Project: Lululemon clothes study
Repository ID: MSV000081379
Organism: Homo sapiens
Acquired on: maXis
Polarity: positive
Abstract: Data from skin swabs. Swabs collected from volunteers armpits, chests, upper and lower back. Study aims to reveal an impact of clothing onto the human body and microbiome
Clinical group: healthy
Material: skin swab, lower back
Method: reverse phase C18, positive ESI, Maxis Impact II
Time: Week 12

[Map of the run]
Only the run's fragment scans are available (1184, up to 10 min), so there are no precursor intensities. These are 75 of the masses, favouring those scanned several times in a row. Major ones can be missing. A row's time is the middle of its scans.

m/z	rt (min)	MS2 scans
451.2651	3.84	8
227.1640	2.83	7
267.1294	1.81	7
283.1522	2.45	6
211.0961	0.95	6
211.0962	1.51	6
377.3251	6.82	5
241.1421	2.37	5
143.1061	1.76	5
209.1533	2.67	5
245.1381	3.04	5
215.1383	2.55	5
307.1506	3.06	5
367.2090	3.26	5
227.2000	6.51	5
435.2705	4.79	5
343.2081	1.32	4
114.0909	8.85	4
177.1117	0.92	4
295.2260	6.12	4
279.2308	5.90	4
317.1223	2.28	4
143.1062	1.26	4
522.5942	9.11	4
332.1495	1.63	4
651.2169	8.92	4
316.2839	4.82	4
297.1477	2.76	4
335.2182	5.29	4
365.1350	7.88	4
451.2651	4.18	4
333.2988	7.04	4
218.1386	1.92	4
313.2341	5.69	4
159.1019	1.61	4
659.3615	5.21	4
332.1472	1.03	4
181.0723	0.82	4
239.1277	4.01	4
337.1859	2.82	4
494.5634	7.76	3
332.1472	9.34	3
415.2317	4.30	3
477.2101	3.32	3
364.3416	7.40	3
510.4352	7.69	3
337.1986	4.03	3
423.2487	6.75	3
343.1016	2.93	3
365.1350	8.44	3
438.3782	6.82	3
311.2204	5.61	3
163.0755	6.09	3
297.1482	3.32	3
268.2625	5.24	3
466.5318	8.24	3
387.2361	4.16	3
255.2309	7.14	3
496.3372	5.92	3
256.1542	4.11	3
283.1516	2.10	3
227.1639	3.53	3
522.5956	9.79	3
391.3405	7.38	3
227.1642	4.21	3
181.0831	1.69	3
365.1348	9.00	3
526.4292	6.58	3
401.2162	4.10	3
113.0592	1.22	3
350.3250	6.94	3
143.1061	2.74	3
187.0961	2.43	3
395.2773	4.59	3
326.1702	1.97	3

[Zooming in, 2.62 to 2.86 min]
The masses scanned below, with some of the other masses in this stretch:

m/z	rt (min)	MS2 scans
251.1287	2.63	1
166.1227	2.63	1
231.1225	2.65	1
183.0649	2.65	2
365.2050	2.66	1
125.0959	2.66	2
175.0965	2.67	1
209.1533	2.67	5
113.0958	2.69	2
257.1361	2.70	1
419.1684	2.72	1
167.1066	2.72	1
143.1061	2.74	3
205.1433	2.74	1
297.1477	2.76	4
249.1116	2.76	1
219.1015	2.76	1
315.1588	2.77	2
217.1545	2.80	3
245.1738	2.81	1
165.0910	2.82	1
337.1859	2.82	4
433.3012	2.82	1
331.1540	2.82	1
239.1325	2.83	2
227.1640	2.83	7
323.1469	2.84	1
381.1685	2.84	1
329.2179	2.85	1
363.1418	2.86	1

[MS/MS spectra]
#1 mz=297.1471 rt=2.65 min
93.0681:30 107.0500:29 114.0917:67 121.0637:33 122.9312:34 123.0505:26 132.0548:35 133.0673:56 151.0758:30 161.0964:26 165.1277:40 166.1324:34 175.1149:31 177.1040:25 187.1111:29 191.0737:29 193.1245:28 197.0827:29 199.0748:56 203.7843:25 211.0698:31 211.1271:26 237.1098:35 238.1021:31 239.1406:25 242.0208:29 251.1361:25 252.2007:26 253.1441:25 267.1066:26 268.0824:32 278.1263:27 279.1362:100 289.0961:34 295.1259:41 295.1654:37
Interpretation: Neutral losses: H2O to 279.1362. Ion formula probably C19H21O3+. This scan alone may not settle the call. Much of the strong signal is not assigned to this ion.

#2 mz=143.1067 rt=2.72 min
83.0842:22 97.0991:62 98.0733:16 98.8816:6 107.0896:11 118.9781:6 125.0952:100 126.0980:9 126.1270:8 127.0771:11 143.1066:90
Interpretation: Neutral losses: H2O to 125.0952. Ion C8H15O2+, likely [M+H]+ of C8H14O2; structure open. Estimated probability 0.92. Likely class: Lactones. This scan alone may not settle the call.
Chance of each structure for C8H14O2 [M+H]+: 0.34 CCCC1CCCC(=O)O1; 0.11 gamma-Octanolactone, CCCCC1CCC(=O)O1; 0.55 none of these

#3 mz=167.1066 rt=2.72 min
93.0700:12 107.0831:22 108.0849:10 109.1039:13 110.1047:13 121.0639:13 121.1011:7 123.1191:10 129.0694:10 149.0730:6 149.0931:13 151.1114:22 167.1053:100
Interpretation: Neutral losses: CH2O2 to 121.1011, C2H6O to 121.0639. Ion C10H15O2+, likely [M+H]+ of C10H14O2; structure open.

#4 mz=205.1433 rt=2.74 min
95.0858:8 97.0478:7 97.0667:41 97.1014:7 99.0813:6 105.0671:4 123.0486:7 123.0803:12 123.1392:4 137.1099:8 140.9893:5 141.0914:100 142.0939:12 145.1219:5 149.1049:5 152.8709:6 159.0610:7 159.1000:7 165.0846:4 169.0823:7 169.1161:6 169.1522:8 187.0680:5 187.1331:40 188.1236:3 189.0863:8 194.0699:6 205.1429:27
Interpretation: Neutral losses: H2O to 187.1331. Ion C10H21O4+, likely [M+H]+ of C10H20O4; structure open. Estimated probability 0.89.

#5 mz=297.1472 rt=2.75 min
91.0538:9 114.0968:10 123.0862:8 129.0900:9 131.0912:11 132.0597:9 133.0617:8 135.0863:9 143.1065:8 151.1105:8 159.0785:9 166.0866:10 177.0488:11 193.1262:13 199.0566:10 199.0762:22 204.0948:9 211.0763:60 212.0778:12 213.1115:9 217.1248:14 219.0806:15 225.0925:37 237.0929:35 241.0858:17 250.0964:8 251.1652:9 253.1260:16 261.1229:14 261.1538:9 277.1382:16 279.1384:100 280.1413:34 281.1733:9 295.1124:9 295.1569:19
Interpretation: Neutral losses: H2O to 279.1384, C4H8 to 241.0858. Peaks explained: 279.1384 C19H19O2+, 211.0763 C14H11O2+. Ion formula probably C19H21O3+. Estimated probability 0.81.

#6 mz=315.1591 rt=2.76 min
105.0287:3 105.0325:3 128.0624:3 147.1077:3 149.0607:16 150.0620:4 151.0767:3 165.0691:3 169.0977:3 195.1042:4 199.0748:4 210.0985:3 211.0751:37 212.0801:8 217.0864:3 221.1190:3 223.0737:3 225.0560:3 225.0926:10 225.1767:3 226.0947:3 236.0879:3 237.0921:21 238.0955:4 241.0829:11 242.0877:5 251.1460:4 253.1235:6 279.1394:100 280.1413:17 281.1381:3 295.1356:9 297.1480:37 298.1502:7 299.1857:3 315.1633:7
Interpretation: Neutral losses: H2O to 297.1480, 2 H2O to 279.1394. Assigned product ions: 279.1394 C19H19O2+, 211.0751 C14H11O2+. Tentatively Oc1ccc2cc1Oc1ccc(cc1)CCC(O)CC(O)CC2 or a related isomer (C19H22O4, [M+H]+). Estimated probability 0.50.
Chance of each structure for C19H22O4 [M+H]+: 0.32 Oc1ccc2cc1Oc1ccc(cc1)CCC(O)CC(O)CC2; 0.04 Oc1ccc2cc1Oc1ccc(cc1)CCCCC(O)C(O)C2 (in silico); 0.04 Oc1ccc2cc1Oc1ccc(cc1)C(O)CCCC(O)CC2; 0.03 Oc1ccc2cc1Oc1ccc(cc1)C(O)CC(O)CCCC2; 0.57 none of these

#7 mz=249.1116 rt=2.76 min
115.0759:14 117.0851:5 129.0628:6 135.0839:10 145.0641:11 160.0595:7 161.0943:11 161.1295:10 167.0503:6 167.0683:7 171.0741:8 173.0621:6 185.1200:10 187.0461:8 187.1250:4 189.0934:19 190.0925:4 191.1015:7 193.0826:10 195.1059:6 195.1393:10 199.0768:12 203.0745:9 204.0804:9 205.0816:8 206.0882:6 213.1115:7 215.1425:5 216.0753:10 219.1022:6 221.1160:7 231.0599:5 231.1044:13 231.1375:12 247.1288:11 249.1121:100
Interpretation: Neutral losses: CO to 221.1160, CH2O to 219.1022. Composition C14H17O4+; not identified further. This scan alone may not settle the call.

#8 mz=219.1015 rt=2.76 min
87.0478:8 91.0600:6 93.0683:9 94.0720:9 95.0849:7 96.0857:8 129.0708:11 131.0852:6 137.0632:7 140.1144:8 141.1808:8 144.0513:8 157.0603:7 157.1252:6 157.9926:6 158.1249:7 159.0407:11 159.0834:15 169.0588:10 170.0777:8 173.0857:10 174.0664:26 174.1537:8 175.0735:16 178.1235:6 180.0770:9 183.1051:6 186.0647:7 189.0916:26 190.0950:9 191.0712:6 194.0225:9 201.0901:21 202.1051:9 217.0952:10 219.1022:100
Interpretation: Neutral losses: H2O to 201.0901, C2H4 to 191.0712, CH2O to 189.0916. Composition C13H15O3+; not identified further.

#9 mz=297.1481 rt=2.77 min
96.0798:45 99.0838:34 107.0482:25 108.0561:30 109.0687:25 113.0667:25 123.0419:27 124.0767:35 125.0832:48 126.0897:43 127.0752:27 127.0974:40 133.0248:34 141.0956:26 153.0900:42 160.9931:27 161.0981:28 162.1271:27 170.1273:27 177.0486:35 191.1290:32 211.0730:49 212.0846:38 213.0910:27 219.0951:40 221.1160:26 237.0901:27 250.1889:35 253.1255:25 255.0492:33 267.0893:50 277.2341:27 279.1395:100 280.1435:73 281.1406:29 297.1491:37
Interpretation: Neutral losses: H2O to 279.1395. Composition C19H21O3+; not identified further. This scan alone may not settle the call.

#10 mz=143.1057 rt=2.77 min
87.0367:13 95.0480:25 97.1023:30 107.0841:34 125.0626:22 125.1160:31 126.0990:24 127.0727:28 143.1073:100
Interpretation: Neutral losses: 2 H2O to 107.0841. Ion C8H15O2+, likely [M+H]+ of C8H14O2; structure open.

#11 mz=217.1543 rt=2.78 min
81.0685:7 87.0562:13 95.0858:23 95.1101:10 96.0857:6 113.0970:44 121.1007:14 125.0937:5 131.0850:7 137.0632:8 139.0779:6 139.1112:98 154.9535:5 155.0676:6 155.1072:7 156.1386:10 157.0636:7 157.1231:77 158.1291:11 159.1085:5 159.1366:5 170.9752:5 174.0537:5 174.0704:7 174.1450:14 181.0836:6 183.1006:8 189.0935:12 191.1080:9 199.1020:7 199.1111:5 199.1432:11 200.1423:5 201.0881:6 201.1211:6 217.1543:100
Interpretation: Neutral losses: H2O to 199.1432. Ion formula probably C10H21N2O3+. This scan alone may not settle the call. Estimated probability 0.71.

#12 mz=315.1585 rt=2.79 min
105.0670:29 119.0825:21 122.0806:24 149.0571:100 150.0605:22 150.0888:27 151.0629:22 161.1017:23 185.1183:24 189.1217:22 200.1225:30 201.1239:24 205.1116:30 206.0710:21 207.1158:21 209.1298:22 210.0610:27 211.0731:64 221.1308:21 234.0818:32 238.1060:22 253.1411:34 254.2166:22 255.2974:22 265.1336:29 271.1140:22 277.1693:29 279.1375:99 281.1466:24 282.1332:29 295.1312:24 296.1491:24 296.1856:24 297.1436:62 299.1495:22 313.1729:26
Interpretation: Neutral losses: 2 H2O to 279.1375. Composition C19H23O4+; not identified further. This scan alone may not settle the call. Much of the strong signal is not assigned to this ion.

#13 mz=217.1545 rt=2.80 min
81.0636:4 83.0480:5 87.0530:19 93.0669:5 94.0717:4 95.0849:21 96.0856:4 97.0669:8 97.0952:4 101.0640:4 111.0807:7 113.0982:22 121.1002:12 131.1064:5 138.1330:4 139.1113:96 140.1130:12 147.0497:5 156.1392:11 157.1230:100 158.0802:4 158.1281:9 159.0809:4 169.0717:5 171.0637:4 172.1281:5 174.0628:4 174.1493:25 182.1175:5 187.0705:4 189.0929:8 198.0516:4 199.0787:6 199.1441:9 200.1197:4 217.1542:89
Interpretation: Neutral losses: HNCO to 174.1493. Ion formula probably C10H21N2O3+. Estimated probability 0.72.

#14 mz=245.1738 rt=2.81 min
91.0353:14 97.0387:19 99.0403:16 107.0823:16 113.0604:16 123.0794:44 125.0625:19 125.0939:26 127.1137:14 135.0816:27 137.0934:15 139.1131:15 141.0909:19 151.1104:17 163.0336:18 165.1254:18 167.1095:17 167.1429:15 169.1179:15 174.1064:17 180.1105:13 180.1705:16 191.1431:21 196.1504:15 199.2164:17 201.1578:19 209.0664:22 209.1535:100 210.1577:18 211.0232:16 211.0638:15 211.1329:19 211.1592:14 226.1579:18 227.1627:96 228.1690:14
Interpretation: Neutral losses: H2O to 227.1627, 2 H2O to 209.1535, 3 H2O to 191.1431. Ion formula probably C13H25O4+.

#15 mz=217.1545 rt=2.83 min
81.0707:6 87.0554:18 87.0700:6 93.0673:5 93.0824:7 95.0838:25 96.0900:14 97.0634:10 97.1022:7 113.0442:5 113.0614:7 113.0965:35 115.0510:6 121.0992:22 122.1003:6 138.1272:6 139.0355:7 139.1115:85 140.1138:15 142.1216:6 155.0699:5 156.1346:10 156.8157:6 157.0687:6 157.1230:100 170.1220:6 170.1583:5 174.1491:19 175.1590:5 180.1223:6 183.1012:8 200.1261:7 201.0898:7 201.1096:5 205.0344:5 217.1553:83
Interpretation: Neutral losses: HNCO to 174.1491. Peaks explained: 157.1230 C9H17O2+, 139.1115 C9H15O+, 113.0965 C7H13O+. Ion formula probably C10H21N2O3+. Estimated probability 0.72.

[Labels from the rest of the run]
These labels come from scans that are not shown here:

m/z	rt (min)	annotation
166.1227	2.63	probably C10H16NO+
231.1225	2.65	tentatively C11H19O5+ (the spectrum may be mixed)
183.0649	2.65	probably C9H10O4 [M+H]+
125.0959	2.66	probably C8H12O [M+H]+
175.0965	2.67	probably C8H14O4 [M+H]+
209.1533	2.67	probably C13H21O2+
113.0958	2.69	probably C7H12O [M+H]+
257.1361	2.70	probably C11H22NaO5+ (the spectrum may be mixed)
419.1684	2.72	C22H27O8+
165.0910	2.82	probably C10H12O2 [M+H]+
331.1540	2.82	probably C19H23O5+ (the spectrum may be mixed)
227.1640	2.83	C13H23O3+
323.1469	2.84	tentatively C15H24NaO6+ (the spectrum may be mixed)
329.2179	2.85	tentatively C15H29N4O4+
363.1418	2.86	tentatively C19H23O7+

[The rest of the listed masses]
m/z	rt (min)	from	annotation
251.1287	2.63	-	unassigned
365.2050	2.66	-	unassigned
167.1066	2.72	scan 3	probably C10H14O2 [M+H]+
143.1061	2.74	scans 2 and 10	probably C8H14O2 [M+H]+
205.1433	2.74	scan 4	probably C10H20O4 [M+H]+
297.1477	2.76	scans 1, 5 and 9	tentatively C19H21O3+ (the spectrum may be mixed)
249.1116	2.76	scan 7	probably C14H17O4+
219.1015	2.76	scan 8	probably C13H15O3+
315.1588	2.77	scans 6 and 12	tentatively Oc1ccc2cc1Oc1ccc(cc1)CCC(O)CC(O)CC2 or an isomer, C19H22O4 [M+H]+
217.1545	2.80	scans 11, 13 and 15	tentatively C10H21N2O3+
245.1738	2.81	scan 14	tentatively C13H25O4+
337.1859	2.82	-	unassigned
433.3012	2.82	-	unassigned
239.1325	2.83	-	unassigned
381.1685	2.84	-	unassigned